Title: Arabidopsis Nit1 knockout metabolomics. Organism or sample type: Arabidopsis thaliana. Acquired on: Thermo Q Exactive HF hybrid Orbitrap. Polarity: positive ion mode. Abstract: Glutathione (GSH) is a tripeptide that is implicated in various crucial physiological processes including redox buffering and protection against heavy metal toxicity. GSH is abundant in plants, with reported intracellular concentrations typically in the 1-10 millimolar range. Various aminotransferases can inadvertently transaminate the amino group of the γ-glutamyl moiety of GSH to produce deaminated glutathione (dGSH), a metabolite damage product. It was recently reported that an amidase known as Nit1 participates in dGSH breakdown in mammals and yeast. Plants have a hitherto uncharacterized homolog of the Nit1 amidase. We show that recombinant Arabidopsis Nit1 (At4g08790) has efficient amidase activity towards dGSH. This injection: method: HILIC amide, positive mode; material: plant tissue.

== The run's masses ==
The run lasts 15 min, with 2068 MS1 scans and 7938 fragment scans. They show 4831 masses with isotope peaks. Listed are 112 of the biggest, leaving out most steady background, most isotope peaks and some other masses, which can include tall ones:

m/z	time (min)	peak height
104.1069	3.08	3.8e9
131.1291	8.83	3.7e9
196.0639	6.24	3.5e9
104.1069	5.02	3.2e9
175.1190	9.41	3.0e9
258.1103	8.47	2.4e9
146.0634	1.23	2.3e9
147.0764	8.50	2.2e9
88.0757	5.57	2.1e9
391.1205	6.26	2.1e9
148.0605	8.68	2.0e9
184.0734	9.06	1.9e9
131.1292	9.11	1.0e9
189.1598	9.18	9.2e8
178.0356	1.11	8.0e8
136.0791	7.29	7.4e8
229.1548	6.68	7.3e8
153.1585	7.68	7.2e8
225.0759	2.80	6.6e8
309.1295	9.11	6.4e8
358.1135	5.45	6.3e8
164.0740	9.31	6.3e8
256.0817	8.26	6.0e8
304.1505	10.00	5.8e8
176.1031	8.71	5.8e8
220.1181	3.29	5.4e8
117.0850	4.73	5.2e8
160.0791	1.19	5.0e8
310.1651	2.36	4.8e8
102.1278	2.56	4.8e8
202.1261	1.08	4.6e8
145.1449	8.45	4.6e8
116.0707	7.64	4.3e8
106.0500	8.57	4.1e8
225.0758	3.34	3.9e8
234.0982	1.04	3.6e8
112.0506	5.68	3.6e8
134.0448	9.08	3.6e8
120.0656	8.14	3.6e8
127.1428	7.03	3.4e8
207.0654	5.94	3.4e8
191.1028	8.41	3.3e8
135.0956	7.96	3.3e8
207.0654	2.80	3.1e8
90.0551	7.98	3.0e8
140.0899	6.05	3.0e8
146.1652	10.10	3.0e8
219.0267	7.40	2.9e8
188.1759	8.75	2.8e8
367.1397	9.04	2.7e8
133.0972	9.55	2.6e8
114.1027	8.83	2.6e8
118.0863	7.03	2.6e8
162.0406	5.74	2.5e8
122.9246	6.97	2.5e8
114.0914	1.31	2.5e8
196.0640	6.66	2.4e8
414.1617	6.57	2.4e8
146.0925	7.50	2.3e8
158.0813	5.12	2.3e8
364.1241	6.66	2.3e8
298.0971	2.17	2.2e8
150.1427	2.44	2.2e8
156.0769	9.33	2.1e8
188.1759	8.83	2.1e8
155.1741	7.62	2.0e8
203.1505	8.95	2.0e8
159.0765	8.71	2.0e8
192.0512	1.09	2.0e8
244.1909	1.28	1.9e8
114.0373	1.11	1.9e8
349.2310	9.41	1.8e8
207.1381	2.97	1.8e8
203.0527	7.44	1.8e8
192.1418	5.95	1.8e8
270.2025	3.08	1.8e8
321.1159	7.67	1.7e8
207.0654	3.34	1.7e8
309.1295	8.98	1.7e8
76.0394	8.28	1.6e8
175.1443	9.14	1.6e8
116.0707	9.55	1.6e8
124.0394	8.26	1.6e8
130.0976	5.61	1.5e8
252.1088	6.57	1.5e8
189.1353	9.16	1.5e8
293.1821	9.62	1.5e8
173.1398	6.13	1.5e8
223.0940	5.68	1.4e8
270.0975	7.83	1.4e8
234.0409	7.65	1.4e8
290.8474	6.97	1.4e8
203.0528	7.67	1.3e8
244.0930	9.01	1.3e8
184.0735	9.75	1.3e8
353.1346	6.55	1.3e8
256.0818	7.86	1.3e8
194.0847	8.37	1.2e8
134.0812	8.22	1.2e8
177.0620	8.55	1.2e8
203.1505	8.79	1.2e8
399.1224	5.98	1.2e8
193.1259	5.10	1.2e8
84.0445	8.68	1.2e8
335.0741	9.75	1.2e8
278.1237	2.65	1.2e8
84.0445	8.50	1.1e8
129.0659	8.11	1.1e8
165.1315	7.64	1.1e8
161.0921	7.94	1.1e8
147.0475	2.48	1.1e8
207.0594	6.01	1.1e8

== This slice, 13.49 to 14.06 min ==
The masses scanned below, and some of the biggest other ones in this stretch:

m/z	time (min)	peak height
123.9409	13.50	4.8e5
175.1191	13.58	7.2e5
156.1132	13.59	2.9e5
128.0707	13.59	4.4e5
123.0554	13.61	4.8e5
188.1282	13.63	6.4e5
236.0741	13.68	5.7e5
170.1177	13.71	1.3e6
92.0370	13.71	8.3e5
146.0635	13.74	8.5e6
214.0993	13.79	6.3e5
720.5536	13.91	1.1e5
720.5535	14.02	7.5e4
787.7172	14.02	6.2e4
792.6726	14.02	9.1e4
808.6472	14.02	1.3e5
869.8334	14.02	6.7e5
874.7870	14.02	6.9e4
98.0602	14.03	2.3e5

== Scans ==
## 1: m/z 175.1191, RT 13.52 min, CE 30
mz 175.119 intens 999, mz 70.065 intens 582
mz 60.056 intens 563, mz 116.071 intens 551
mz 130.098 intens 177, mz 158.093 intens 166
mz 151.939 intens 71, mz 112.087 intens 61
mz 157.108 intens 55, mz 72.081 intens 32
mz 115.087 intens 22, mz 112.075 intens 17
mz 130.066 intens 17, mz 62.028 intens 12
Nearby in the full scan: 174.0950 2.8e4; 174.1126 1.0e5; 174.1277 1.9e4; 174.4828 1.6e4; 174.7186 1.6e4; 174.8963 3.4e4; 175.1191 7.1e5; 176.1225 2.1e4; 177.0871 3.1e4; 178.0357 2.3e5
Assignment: Putatively Arginine (C6H14N4O2, [M+H]+): NC(N)=NCCCC(N)C(=O)O.
Peak assignments: 70.065 C4H8N+ (C2H7N3O2 lost); 72.081 C4H10N+ (C2H5N3O2 lost); 112.087 C5H10N3+ (CH5NO2 lost); 115.087 C5H11N2O+ (CH4N2O lost); 116.071 C5H10NO2+ (CH5N3 lost); 130.098 C5H12N3O+ (CH3NO lost); 157.108 C6H13N4O+ (H2O lost); 158.093 C6H12N3O2+ (NH3 lost); 175.119 C6H15N4O2+ (precursor)

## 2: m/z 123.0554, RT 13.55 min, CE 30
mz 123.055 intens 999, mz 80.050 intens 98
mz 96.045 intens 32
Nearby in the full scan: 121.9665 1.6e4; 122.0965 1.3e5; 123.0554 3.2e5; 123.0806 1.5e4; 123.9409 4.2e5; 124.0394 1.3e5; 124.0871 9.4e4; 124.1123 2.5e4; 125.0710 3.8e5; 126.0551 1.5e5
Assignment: [M+H]+ of C6H6N2O: Nicotinamide, NC(=O)c1cccnc1.
Ranked candidates for C6H6N2O [M+H]+: Nicotinamide, NC(=O)c1cccnc1: 0.93; Isonicotinamide, NC(=O)c1ccncc1: 0.04; not listed: 0.03
Peak assignments: 80.050 C5H6N+ (HNCO lost); 96.045 C5H6NO+ (HCN lost); 123.055 C6H7N2O+ (precursor)

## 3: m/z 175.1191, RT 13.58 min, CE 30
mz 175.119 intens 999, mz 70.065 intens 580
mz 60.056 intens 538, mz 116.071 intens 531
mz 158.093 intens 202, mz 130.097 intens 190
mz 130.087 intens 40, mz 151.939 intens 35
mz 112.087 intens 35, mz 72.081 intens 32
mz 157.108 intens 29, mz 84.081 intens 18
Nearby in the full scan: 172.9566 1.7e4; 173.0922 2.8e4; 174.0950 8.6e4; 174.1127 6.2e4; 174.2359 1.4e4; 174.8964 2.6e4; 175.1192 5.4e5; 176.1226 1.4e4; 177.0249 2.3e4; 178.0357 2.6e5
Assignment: Putatively Arginine (C6H14N4O2, [M+H]+): NC(N)=NCCCC(N)C(=O)O.
Peak assignments: 70.065 C4H8N+ (C2H7N3O2 lost); 72.081 C4H10N+ (C2H5N3O2 lost); 112.087 C5H10N3+ (CH5NO2 lost); 116.071 C5H10NO2+ (CH5N3 lost); 130.097 C5H12N3O+ (CH3NO lost); 157.108 C6H13N4O+ (H2O lost); 158.093 C6H12N3O2+ (NH3 lost); 175.119 C6H15N4O2+ (precursor)

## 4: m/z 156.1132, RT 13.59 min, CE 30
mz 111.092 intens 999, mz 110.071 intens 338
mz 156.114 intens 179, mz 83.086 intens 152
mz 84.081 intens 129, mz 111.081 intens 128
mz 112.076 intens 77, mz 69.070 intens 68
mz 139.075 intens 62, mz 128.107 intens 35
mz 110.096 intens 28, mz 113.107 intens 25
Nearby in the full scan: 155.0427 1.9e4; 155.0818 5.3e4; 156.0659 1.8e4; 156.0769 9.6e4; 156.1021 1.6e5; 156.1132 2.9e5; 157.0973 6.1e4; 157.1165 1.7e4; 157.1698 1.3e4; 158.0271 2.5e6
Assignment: Composition C7H14N3O+; not identified further.
Peak assignments: 69.070 C5H9+ (C2H5N3O lost); 83.086 C6H11+ (CH3N3O lost); 84.081 C5H10N+ (C2H4N2O lost); 110.071 C5H8N3+ (C2H6O lost); 111.092 C6H11N2+ (CH3NO lost); 112.076 C6H10NO+ (CH4N2 lost); 156.114 C7H14N3O+ (precursor)

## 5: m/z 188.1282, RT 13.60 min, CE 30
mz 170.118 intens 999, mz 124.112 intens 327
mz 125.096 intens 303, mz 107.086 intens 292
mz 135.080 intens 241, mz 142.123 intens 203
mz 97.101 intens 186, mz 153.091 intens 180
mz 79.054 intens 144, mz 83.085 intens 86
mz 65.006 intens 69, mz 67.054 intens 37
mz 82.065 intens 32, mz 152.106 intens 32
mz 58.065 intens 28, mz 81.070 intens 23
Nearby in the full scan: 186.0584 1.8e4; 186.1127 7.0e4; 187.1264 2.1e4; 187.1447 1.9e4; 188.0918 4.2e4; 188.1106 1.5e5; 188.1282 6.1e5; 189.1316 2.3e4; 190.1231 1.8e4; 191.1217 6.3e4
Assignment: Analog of Azelaic acid (O=C(O)CCCCCCCC(=O)O); mass difference -0.9840, +HN -O. So [M+H]+ of C9H17NO3. The link is tentative.
Peak assignments: 67.054 C5H7+ (C4H11NO3 lost); 79.054 C6H7+; 81.070 C6H9+ (C3H9NO3 lost); 82.065 C5H8N+ (C4H10O3 lost); 83.085 C6H11+ (C3H7NO3 lost); 97.101 C7H13+ (C2H5NO3 lost); 107.086 C8H11+; 124.112 C8H14N+ (CH2O2 + H2O lost); 125.096 C8H13O+ (CH5NO2 lost); 135.080 C9H11O+ (2 H2O + NH3 lost); 142.123 C8H16NO+ (CH2O2 lost); 152.106 C9H14NO+ (2 H2O lost); 153.091 C9H13O2+ (H2O + NH3 lost); 170.118 C9H16NO2+ (H2O lost)

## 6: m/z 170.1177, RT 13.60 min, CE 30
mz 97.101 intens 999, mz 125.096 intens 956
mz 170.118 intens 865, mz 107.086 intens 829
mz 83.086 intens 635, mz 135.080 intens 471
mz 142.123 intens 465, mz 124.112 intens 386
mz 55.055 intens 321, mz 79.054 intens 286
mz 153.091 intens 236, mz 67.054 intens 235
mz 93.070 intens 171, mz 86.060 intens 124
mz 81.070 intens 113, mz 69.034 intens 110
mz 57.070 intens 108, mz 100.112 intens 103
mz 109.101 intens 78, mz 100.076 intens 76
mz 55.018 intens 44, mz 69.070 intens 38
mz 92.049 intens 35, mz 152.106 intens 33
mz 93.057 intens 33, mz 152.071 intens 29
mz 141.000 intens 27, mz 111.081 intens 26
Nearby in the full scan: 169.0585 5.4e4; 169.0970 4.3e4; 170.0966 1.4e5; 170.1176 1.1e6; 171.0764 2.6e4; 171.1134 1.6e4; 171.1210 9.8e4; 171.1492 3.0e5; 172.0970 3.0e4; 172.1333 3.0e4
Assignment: Composition C9H16NO2+; not identified further.
Peak assignments: 55.018 C3H3O+ (C6H13NO lost); 55.055 C4H7+ (C5H9NO2 lost); 57.070 C4H9+ (C5H7NO2 lost); 67.054 C5H7+ (C4H9NO2 lost); 69.034 C4H5O+ (C5H11NO lost); 79.054 C6H7+ (C3H9NO2 lost); 81.070 C6H9+ (C3H7NO2 lost); 83.086 C6H11+ (C3H5NO2 lost); 86.060 C4H8NO+ (C5H8O lost); 93.070 C7H9+ (C2H7NO2 lost); 97.101 C7H13+ (C2H3NO2 lost); 100.076 C5H10NO+ (C4H6O lost); 100.112 C6H14N+ (C3H2O2 lost); 107.086 C8H11+ (CH5NO2 lost); 109.101 C8H13+ (CH3NO2 lost); 124.112 C8H14N+ (CH2O2 lost); 125.096 C8H13O+ (CH3NO lost); 135.080 C9H11O+ (H2O + NH3 lost); 142.123 C8H16NO+ (CO lost); 153.091 C9H13O2+ (NH3 lost); 170.118 C9H16NO2+ (precursor)

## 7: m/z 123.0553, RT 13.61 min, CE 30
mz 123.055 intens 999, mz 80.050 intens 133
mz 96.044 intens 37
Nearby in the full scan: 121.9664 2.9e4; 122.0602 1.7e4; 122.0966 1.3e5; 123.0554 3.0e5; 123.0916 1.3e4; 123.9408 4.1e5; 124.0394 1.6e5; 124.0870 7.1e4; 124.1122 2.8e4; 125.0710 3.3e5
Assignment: [M+H]+ of C6H6N2O: Nicotinamide, NC(=O)c1cccnc1.
Ranked candidates for C6H6N2O [M+H]+: Nicotinamide, NC(=O)c1cccnc1: 0.93; Isonicotinamide, NC(=O)c1ccncc1: 0.04; not listed: 0.03
Peak assignments: 80.050 C5H6N+ (HNCO lost); 96.044 C5H6NO+ (HCN lost); 123.055 C6H7N2O+ (precursor)

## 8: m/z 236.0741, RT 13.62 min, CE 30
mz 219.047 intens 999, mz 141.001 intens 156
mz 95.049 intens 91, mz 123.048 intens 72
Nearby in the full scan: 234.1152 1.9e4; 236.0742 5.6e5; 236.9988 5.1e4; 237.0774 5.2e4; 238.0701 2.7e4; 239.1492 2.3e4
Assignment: [M+NH4]+ of C12H10O2S: Diphenylsulfone, O=S(=O)(c1ccccc1)c1ccccc1. Likely class: Benzene and substituted derivatives.
Ranked candidates for C12H10O2S [M+NH4]+: Diphenylsulfone, O=S(=O)(c1ccccc1)c1ccccc1: 0.95; not listed: 0.05
Peak assignments: 95.049 C6H7O+ (C6H7NOS lost); 141.001 C6H5O2S+ (C6H9N lost); 219.047 C12H11O2S+ (NH3 lost)

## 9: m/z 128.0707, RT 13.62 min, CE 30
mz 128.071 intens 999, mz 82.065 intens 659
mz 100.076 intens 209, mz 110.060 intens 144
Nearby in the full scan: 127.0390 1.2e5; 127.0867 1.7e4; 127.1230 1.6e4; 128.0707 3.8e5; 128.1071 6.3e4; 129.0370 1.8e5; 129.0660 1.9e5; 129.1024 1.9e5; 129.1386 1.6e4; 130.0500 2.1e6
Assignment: Composition C6H10NO2+; not identified further.
Peak assignments: 82.065 C5H8N+ (CH2O2 lost); 100.076 C5H10NO+ (CO lost); 110.060 C6H8NO+ (H2O lost); 128.071 C6H10NO2+ (precursor)

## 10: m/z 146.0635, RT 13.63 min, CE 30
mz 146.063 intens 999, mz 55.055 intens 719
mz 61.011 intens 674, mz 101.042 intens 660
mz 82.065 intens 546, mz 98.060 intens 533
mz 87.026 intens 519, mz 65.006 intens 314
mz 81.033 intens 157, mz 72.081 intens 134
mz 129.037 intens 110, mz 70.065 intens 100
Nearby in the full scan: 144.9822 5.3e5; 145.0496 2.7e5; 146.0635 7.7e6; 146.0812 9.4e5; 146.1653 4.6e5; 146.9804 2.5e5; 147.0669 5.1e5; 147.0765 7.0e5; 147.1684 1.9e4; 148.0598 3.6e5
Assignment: Composition C6H12NOS+; not identified further.
Peak assignments: 55.055 C4H7+ (C2H5NOS lost); 61.011 C2H5S+ (C4H7NO lost); 65.006 CH5OS+ (C5H7N lost); 70.065 C4H8N+ (C2H4OS lost); 72.081 C4H10N+ (C2H2OS lost); 81.033 C5H5O+; 82.065 C5H8N+ (CH4OS lost); 87.026 C4H7S+ (C2H5NO lost); 98.060 C5H8NO+ (CH4S lost); 101.042 C5H9S+ (CH3NO lost); 129.037 C6H9OS+ (NH3 lost); 146.063 C6H12NOS+ (precursor)

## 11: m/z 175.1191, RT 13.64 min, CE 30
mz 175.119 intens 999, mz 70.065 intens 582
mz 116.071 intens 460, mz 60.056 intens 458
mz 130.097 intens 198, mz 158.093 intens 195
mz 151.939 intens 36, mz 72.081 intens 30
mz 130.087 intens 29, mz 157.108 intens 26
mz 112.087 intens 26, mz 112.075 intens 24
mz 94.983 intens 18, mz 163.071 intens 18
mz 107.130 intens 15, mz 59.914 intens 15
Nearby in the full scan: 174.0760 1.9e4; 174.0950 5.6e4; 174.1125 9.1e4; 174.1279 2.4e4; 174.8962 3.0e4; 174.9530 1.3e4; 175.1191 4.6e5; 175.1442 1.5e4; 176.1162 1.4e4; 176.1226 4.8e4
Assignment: [M+H]+, C6H14N4O2, NC(N)=NCCCC(N)C(=O)O, Arginine [level 2].
Peak assignments: 70.065 C4H8N+ (C2H7N3O2 lost); 72.081 C4H10N+ (C2H5N3O2 lost); 112.087 C5H10N3+ (CH5NO2 lost); 116.071 C5H10NO2+ (CH5N3 lost); 130.097 C5H12N3O+ (CH3NO lost); 157.108 C6H13N4O+ (H2O lost); 158.093 C6H12N3O2+ (NH3 lost); 175.119 C6H15N4O2+ (precursor)

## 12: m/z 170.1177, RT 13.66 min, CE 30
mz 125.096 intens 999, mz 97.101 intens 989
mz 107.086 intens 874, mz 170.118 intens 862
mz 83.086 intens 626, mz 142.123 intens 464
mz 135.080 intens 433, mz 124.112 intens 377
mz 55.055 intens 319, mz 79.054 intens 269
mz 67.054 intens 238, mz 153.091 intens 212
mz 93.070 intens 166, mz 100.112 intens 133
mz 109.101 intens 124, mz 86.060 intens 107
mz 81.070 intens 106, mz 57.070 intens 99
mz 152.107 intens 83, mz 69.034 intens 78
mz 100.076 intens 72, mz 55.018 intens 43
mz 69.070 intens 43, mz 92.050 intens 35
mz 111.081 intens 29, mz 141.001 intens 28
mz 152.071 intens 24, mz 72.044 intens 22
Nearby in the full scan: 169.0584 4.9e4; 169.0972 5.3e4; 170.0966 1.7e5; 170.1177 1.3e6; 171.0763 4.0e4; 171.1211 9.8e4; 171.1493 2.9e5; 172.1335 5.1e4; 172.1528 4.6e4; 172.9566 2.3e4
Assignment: Composition C9H16NO2+; not identified further.
Peak assignments: 55.018 C3H3O+ (C6H13NO lost); 55.055 C4H7+ (C5H9NO2 lost); 57.070 C4H9+ (C5H7NO2 lost); 67.054 C5H7+ (C4H9NO2 lost); 69.034 C4H5O+ (C5H11NO lost); 69.070 C5H9+ (C4H7NO2 lost); 79.054 C6H7+ (C3H9NO2 lost); 81.070 C6H9+ (C3H7NO2 lost); 83.086 C6H11+ (C3H5NO2 lost); 86.060 C4H8NO+ (C5H8O lost); 93.070 C7H9+ (C2H7NO2 lost); 97.101 C7H13+ (C2H3NO2 lost); 100.076 C5H10NO+ (C4H6O lost); 100.112 C6H14N+ (C3H2O2 lost); 107.086 C8H11+ (CH5NO2 lost); 109.101 C8H13+ (CH3NO2 lost); 124.112 C8H14N+ (CH2O2 lost); 125.096 C8H13O+ (CH3NO lost); 135.080 C9H11O+ (H2O + NH3 lost); 142.123 C8H16NO+ (CO lost); 152.107 C9H14NO+ (H2O lost); 153.091 C9H13O2+ (NH3 lost); 170.118 C9H16NO2+ (precursor)

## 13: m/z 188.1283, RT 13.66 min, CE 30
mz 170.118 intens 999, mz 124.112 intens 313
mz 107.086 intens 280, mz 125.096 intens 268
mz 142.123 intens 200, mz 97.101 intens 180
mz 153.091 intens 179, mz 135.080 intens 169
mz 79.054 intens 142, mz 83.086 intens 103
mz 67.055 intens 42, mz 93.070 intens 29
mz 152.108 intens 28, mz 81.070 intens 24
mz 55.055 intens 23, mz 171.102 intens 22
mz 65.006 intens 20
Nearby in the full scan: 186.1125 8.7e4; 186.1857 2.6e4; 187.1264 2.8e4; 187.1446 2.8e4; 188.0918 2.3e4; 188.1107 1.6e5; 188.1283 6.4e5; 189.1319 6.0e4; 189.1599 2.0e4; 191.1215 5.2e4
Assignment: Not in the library, but it fragments like Azelaic acid (O=C(O)CCCCCCCC(=O)O) offset by -0.9840 = +HN -O. Ion C9H18NO3+, neutral C9H17NO3. The formula is firmer than the structure.
Peak assignments: 55.055 C4H7+ (C5H11NO3 lost); 67.055 C5H7+ (C4H11NO3 lost); 79.054 C6H7+; 81.070 C6H9+ (C3H9NO3 lost); 83.086 C6H11+ (C3H7NO3 lost); 93.070 C7H9+; 97.101 C7H13+ (C2H5NO3 lost); 107.086 C8H11+; 124.112 C8H14N+ (CH2O2 + H2O lost); 125.096 C8H13O+ (CH5NO2 lost); 135.080 C9H11O+ (2 H2O + NH3 lost); 142.123 C8H16NO+ (CH2O2 lost); 152.108 C9H14NO+ (2 H2O lost); 153.091 C9H13O2+ (H2O + NH3 lost); 170.118 C9H16NO2+ (H2O lost); 171.102 C9H15O3+ (NH3 lost)

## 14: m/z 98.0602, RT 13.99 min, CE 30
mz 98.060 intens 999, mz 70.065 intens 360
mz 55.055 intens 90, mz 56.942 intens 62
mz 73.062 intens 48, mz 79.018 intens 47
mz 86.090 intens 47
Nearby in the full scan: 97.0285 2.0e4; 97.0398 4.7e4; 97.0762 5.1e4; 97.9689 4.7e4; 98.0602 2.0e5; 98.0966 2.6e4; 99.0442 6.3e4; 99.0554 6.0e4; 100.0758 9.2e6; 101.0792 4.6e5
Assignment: Composition C5H8NO+; not identified further. A better scan would help confirm this.
Peak assignments: 55.055 C4H7+ (HNCO lost); 70.065 C4H8N+ (CO lost); 98.060 C5H8NO+ (precursor)

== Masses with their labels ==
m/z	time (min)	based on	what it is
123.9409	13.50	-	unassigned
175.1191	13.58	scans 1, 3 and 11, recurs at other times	putatively Arginine, C6H14N4O2 [M+H]+ (perhaps background, or a peak's tail)
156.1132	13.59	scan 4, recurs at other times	C7H14N3O+ (perhaps background, or a peak's tail)
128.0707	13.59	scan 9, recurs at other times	C6H10NO2+ (perhaps background, or a peak's tail)
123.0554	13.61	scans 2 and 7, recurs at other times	Nicotinamide, C6H6N2O [M+H]+ (perhaps background, or a peak's tail)
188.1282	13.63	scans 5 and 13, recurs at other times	probably C9H17NO3 [M+H]+ (perhaps background, or a peak's tail)
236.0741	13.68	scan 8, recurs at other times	Diphenylsulfone, C12H10O2S [M+NH4]+, usually a lab contaminant (perhaps background, or a peak's tail)
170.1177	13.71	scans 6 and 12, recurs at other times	C9H16NO2+ (perhaps background, or a peak's tail)
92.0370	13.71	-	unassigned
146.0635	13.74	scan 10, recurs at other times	C6H12NOS+ (perhaps background, or a peak's tail)
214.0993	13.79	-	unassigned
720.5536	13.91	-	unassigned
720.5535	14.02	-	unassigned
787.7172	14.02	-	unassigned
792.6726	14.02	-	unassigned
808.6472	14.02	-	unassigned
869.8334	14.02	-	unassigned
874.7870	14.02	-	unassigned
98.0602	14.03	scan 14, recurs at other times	probably C5H8NO+ (perhaps background, or a peak's tail)